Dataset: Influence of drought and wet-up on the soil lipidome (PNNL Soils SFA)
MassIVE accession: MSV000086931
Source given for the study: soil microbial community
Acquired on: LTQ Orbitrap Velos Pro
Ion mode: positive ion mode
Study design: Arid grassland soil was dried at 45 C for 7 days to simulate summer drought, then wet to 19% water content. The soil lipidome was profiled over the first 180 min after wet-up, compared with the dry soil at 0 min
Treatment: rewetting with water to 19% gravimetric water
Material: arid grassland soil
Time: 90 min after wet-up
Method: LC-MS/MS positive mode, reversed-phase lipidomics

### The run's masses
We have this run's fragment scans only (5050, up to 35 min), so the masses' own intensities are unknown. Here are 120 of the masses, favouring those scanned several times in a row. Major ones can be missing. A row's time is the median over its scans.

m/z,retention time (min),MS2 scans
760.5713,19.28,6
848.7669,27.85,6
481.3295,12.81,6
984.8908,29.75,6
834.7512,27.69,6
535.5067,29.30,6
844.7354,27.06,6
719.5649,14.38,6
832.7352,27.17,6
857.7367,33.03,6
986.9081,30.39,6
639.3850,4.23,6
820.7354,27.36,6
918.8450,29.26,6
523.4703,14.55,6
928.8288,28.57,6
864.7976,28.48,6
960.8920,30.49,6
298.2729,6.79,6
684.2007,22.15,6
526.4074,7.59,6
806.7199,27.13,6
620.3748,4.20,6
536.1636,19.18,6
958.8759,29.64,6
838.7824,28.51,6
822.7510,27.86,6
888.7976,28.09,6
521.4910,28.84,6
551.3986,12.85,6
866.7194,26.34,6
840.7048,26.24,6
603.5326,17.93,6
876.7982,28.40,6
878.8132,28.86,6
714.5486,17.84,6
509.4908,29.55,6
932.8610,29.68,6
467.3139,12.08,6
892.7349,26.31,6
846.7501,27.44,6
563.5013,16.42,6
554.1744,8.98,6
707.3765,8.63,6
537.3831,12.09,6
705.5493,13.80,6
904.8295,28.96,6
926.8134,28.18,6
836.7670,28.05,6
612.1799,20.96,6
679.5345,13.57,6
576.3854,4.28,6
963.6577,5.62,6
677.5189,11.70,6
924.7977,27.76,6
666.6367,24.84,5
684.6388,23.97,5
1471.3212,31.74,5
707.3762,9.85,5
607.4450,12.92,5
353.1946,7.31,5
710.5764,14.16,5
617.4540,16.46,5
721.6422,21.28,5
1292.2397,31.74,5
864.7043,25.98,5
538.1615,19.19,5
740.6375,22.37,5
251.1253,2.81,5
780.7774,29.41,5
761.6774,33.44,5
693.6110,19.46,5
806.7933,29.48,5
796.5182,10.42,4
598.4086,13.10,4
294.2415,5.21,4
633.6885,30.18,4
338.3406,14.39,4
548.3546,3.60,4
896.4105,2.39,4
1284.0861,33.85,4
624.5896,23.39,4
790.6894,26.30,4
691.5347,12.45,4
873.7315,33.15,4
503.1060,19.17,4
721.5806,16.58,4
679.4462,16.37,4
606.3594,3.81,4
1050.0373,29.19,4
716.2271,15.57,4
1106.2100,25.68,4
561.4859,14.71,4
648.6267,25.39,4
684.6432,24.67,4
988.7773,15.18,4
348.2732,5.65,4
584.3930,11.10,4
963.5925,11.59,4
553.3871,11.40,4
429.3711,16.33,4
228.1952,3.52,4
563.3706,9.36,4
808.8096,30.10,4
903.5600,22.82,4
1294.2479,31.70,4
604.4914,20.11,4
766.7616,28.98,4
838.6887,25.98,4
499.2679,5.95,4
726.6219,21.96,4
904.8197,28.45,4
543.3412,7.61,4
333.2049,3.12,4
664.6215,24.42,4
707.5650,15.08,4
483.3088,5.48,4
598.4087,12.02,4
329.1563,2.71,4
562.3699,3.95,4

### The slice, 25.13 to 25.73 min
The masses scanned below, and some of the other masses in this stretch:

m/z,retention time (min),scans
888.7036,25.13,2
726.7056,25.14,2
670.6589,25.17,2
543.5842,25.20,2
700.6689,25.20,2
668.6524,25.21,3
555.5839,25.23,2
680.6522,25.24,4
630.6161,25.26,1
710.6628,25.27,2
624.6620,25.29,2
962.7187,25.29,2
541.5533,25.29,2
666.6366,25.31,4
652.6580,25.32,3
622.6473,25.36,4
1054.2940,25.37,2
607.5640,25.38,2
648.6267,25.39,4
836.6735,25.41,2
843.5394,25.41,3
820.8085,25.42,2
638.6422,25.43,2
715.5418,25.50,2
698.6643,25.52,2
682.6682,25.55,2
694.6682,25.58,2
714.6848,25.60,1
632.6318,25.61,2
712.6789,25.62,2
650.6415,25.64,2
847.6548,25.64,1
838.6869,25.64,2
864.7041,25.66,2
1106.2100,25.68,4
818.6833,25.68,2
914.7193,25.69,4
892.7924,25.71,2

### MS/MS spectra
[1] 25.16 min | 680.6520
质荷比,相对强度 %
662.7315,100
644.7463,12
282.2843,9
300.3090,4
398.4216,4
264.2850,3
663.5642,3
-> Ion formula C43H86NO4+; adduct and structure open. A better scan would help confirm this. Much of the strong signal is not assigned to this ion.

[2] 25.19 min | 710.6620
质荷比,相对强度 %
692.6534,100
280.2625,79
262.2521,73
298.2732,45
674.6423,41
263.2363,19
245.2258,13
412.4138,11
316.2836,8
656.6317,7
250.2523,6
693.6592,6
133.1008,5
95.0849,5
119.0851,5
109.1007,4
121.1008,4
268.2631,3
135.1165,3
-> Likely formula C44H87NO5 ([M+H]+, ion C44H88NO5+). Estimated probability 0.98. Likely class: Sphingolipids.
Peaks:
  692.6534 C44H86NO4+ (H2O lost)
  674.6423 C44H84NO3+ (2 H2O lost)
  656.6317 C44H82NO2+ (3 H2O lost)
  412.4138 C26H54NO2+
  316.2836 C18H38NO3+
  298.2732 C18H36NO2+
  280.2625 C18H34NO+
  263.2363 C18H31O+
  262.2521 C18H32N+
  250.2523 C17H32N+
  245.2258 C18H29+
  133.1008 C10H13+
  119.0851 C9H11+
  95.0849 C7H11+

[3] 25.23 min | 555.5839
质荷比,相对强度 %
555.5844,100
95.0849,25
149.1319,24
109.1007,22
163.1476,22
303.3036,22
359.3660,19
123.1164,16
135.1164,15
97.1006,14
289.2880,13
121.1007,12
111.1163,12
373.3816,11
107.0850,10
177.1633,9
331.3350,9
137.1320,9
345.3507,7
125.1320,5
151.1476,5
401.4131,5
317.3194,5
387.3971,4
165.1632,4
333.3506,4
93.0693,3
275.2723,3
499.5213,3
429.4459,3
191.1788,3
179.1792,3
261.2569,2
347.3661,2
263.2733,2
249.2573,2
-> Ion formula C40H75+; adduct and structure open. Estimated probability 0.93.
Peaks:
  555.5844 C40H75+ precursor
  499.5213 C36H67+ (C4H8 lost)
  429.4459 C31H57+
  401.4131 C29H53+
  387.3971 C28H51+
  373.3816 C27H49+
  359.3660 C26H47+
  347.3661 C25H47+
  345.3507 C25H45+
  333.3506 C24H45+
  331.3350 C24H43+
  317.3194 C23H41+
  303.3036 C22H39+
  289.2880 C21H37+
  275.2723 C20H35+
  263.2733 C19H35+
  261.2569 C19H33+
  249.2573 C18H33+
  191.1788 C14H23+
  179.1792 C13H23+
  177.1633 C13H21+
  165.1632 C12H21+
  163.1476 C12H19+
  151.1476 C11H19+
  149.1319 C11H17+
  137.1320 C10H17+
  135.1164 C10H15+
  125.1320 C9H17+
  123.1164 C9H15+
  121.1007 C9H13+
  111.1163 C8H15+
  109.1007 C8H13+
  107.0850 C8H11+
  97.1006 C7H13+
  95.0849 C7H11+
  93.0693 C7H9+

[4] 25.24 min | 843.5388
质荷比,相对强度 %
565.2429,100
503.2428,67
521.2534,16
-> Tentative composition C53H71N4O5+. Estimated probability 0.54.
Peaks:
  565.2429 C33H33N4O5+
  521.2534 C32H33N4O3+
  503.2428 C32H31N4O2+

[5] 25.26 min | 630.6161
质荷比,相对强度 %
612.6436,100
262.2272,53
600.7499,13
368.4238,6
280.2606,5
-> Tentative composition C42H80NO2+. A better scan would help confirm this. Much of the strong signal is not assigned to this ion.

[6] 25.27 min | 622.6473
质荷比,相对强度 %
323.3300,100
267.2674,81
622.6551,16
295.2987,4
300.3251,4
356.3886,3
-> Tentative composition C41H84NO2+. Estimated probability 0.86.
Peaks:
  323.3300 C22H43O+
  300.3251 C19H42NO+
  295.2987 C20H39O+
  267.2674 C18H35O+

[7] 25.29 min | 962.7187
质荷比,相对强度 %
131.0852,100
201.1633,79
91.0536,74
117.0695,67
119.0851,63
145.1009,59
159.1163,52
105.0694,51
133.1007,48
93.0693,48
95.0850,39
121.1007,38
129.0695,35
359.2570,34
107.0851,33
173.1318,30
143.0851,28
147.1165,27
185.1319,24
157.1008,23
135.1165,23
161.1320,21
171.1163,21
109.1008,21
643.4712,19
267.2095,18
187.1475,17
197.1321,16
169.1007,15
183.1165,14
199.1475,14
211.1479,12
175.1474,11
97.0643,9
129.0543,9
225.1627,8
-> Lipid TG 60:15 (C63H92O6, [M+NH4]+), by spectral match. Only the total of carbons and double bonds is known.
Peaks:
  643.4712 C43H63O4+
  359.2570 C23H35O3+
  267.2095 C20H27+
  225.1627 C17H21+
  211.1479 C16H19+
  201.1633 C15H21+
  199.1475 C15H19+
  197.1321 C15H17+
  187.1475 C14H19+
  185.1319 C14H17+
  183.1165 C14H15+
  175.1474 C13H19+
  173.1318 C13H17+
  171.1163 C13H15+
  169.1007 C13H13+
  161.1320 C12H17+
  159.1163 C12H15+
  157.1008 C12H13+
  147.1165 C11H15+
  145.1009 C11H13+
  143.0851 C11H11+
  135.1165 C10H15+
  133.1007 C10H13+
  131.0852 C10H11+
  129.0695 C10H9+
  129.0543 C6H9O3+
  121.1007 C9H13+
  119.0851 C9H11+
  117.0695 C9H9+
  109.1008 C8H13+
  107.0851 C8H11+
  105.0694 C8H9+
  97.0643 C6H9O+
  95.0850 C7H11+
  93.0693 C7H9+
  91.0536 C7H7+

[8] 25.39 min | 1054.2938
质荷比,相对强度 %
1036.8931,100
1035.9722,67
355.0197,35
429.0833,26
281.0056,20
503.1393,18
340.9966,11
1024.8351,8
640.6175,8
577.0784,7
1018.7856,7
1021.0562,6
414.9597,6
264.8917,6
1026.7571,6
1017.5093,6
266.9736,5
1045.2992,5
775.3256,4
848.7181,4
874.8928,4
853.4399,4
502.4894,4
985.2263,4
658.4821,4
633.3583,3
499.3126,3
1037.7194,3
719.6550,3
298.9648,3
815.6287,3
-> Likely siloxane background ion. A better scan would help confirm this. Estimated probability 0.93.

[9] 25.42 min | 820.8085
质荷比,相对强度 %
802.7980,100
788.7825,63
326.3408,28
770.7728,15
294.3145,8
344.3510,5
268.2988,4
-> Likely formula C53H105NO4 ([M+H]+, ion C53H106NO4+). Estimated probability 0.97.
Peaks:
  802.7980 C53H104NO3+ (H2O lost)
  788.7825 C52H102NO3+ (CH4O lost)
  770.7728 C52H100NO2+
  344.3510 C21H46NO2+
  326.3408 C21H44NO+
  294.3145 C20H40N+

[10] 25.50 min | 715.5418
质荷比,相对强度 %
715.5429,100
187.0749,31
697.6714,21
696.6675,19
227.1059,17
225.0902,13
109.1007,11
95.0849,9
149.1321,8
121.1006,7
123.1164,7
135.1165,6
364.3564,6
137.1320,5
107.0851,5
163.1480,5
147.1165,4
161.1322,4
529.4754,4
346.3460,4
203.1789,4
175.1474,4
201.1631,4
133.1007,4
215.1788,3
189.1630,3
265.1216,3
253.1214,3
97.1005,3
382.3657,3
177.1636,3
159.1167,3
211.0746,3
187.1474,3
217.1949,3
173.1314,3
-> Tentative composition C51H71O2+. Estimated probability 0.58.
Peaks:
  715.5429 C51H71O2+ precursor
  529.4754 C39H61+
  265.1216 C18H17O2+
  253.1214 C17H17O2+
  227.1059 C15H15O2+
  225.0902 C15H13O2+
  217.1949 C16H25+
  215.1788 C16H23+
  211.0746 C14H11O2+
  203.1789 C15H23+
  201.1631 C15H21+
  189.1630 C14H21+
  187.1474 C14H19+
  187.0749 C12H11O2+
  177.1636 C13H21+
  175.1474 C13H19+
  173.1314 C13H17+
  163.1480 C12H19+
  161.1322 C12H17+
  159.1167 C12H15+
  149.1321 C11H17+
  147.1165 C11H15+
  137.1320 C10H17+
  135.1165 C10H15+
  133.1007 C10H13+
  123.1164 C9H15+
  121.1006 C9H13+
  109.1007 C8H13+
  107.0851 C8H11+
  97.1005 C7H13+
  95.0849 C7H11+

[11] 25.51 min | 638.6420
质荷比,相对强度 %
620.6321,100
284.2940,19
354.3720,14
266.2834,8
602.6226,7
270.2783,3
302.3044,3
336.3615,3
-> Probably Cer 41:0;O2, C41H83NO3, as [M+H]+. Estimated probability 0.81.
Peaks:
  620.6321 C41H82NO2+ (H2O lost)
  602.6226 C41H80NO+ (2 H2O lost)
  354.3720 C23H48NO+
  284.2940 C18H38NO+
  266.2834 C18H36N+

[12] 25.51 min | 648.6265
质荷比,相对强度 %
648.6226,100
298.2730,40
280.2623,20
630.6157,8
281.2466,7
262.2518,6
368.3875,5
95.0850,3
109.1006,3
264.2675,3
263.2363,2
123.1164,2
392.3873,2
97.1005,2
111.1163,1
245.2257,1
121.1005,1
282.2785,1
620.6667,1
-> Tentative: Cer 42:2;O2 (C42H81NO3, [M+H]+).
Peaks:
  648.6226 C42H82NO3+ precursor
  630.6157 C42H80NO2+ (H2O lost)
  392.3873 C26H50NO+
  368.3875 C24H50NO+
  298.2730 C18H36NO2+
  280.2623 C18H34NO+
  263.2363 C18H31O+
  262.2518 C18H32N+
  245.2257 C18H29+
  123.1164 C9H15+
  121.1005 C9H13+
  111.1163 C8H15+
  109.1006 C8H13+
  97.1005 C7H13+
  95.0850 C7H11+

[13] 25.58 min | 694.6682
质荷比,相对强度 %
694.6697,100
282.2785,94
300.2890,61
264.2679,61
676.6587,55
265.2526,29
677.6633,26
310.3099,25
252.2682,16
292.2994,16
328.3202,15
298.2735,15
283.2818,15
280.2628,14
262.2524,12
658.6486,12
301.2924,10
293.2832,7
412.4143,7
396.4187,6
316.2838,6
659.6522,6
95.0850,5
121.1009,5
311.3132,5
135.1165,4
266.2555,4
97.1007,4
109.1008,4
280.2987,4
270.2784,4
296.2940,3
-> Ion formula C44H88NO4+; adduct and structure open. Estimated probability 1.00.
Peaks:
  694.6697 C44H88NO4+ precursor
  676.6587 C44H86NO3+ (H2O lost)
  658.6486 C44H84NO2+ (2 H2O lost)
  412.4143 C26H54NO2+
  396.4187 C26H54NO+
  328.3202 C20H42NO2+
  316.2838 C18H38NO3+
  310.3099 C20H40NO+
  300.2890 C18H38NO2+
  298.2735 C18H36NO2+
  293.2832 C20H37O+
  292.2994 C20H38N+
  282.2785 C18H36NO+
  280.2987 C19H38N+
  280.2628 C18H34NO+
  270.2784 C17H36NO+
  265.2526 C18H33O+
  264.2679 C18H34N+
  262.2524 C18H32N+
  252.2682 C17H34N+
  135.1165 C10H15+
  121.1009 C9H13+
  109.1008 C8H13+
  97.1007 C7H13+
  95.0850 C7H11+

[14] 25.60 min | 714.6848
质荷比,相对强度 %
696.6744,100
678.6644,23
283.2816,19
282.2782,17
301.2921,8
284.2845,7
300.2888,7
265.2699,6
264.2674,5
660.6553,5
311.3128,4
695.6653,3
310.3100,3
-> Tentative composition C44H90NO5+. What was isolated is the M+2 isotope of that ion.

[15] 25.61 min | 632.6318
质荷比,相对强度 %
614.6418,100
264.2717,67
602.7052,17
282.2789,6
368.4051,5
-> Tentative composition C42H82NO2+. Much of the strong signal is not assigned to this ion.

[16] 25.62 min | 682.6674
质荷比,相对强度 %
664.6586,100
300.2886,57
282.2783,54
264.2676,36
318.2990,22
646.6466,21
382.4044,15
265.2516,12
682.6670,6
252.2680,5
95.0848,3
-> Likely formula C43H87NO4 ([M+H]+, ion C43H88NO4+). Estimated probability 0.99. Likely class: Sphingolipids.
Peaks:
  682.6670 C43H88NO4+ precursor
  664.6586 C43H86NO3+ (H2O lost)
  646.6466 C43H84NO2+ (2 H2O lost)
  382.4044 C25H52NO+
  318.2990 C18H40NO3+
  300.2886 C18H38NO2+
  282.2783 C18H36NO+
  265.2516 C18H33O+
  264.2676 C18H34N+
  252.2680 C17H34N+

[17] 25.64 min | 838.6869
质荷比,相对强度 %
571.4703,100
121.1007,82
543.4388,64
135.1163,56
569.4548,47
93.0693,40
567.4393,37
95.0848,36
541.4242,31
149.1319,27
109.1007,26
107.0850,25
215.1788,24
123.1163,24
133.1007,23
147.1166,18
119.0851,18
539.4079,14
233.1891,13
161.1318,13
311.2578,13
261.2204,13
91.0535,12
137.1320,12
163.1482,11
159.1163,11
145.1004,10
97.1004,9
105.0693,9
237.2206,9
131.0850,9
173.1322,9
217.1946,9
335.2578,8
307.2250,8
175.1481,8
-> triacylglycerol; TG 50:7; C53H88O6; [M+NH4]+.
Peaks:
  571.4703 C37H63O4+
  569.4548 C37H61O4+
  567.4393 C37H59O4+
  543.4388 C35H59O4+
  541.4242 C35H57O4+
  539.4079 C35H55O4+
  335.2578 C21H35O3+
  311.2578 C19H35O3+
  307.2250 C19H31O3+
  261.2204 C18H29O+
  237.2206 C16H29O+
  233.1891 C16H25O+
  217.1946 C16H25+
  215.1788 C16H23+
  175.1481 C13H19+
  173.1322 C13H17+
  163.1482 C12H19+
  161.1318 C12H17+
  159.1163 C12H15+
  149.1319 C11H17+
  147.1166 C11H15+
  145.1004 C11H13+
  137.1320 C10H17+
  135.1163 C10H15+
  133.1007 C10H13+
  131.0850 C10H11+
  123.1163 C9H15+
  121.1007 C9H13+
  119.0851 C9H11+
  109.1007 C8H13+
  107.0850 C8H11+
  105.0693 C8H9+
  97.1004 C7H13+
  95.0848 C7H11+
  93.0693 C7H9+
  91.0535 C7H7+

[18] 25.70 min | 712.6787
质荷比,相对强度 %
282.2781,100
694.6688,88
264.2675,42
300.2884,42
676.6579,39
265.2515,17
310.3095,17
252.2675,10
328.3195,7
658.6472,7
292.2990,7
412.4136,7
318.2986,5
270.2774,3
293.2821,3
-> Likely formula C44H89NO5 ([M+H]+, ion C44H90NO5+). Estimated probability 0.99.
Peaks:
  694.6688 C44H88NO4+ (H2O lost)
  676.6579 C44H86NO3+ (2 H2O lost)
  658.6472 C44H84NO2+ (3 H2O lost)
  412.4136 C26H54NO2+
  328.3195 C20H42NO2+
  318.2986 C18H40NO3+
  310.3095 C20H40NO+
  300.2884 C18H38NO2+
  292.2990 C20H38N+
  282.2781 C18H36NO+
  265.2515 C18H33O+
  264.2675 C18H34N+
  252.2675 C17H34N+

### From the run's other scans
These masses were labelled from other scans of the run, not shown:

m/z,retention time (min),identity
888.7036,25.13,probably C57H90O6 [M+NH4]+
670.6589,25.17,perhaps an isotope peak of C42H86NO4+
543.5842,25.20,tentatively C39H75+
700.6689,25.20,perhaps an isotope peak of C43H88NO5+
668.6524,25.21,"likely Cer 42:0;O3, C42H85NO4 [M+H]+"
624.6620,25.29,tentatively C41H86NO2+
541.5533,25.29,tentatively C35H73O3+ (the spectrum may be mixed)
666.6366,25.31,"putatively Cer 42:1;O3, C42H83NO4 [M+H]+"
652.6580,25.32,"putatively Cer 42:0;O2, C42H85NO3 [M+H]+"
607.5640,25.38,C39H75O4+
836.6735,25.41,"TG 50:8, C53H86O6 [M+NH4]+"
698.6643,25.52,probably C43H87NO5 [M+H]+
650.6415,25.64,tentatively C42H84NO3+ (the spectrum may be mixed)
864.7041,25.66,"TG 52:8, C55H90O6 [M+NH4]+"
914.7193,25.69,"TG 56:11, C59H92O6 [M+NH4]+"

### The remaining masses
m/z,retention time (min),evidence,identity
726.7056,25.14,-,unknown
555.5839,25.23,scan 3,C40H75+
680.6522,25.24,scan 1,probably C43H86NO4+ (the spectrum may be mixed)
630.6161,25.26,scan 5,tentatively C42H80NO2+ (the spectrum may be mixed)
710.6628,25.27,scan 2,probably C44H87NO5 [M+H]+
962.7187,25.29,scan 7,"putatively TG 60:15, C63H92O6 [M+NH4]+"
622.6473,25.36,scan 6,tentatively C41H84NO2+
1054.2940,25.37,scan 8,probably a siloxane background ion
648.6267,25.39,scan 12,"tentatively Cer 42:2;O2 or an isomer, C42H81NO3 [M+H]+"
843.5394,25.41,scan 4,tentatively C53H71N4O5+
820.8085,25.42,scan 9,probably C53H105NO4 [M+H]+
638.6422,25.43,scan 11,"likely Cer 41:0;O2, C41H83NO3 [M+H]+"
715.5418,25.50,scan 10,tentatively C51H71O2+
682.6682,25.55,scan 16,probably C43H87NO4 [M+H]+
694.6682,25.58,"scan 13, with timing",probably [M+H-H2O]+ of the molecule that gives 712.6789 (C44H89NO5)
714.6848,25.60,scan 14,perhaps an isotope peak of C44H90NO5+
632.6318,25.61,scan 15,tentatively C42H82NO2+ (the spectrum may be mixed)
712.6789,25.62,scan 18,probably C44H89NO5 [M+H]+
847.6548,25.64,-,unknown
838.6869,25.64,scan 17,"TG 50:7, C53H88O6 [M+NH4]+"
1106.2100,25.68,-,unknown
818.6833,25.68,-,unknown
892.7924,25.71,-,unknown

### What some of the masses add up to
- At 25.62 min, 2 masses probably come from one molecule, C44H89NO5: 712.6789 [M+H]+ and 694.6682 [M+H-H2O]+.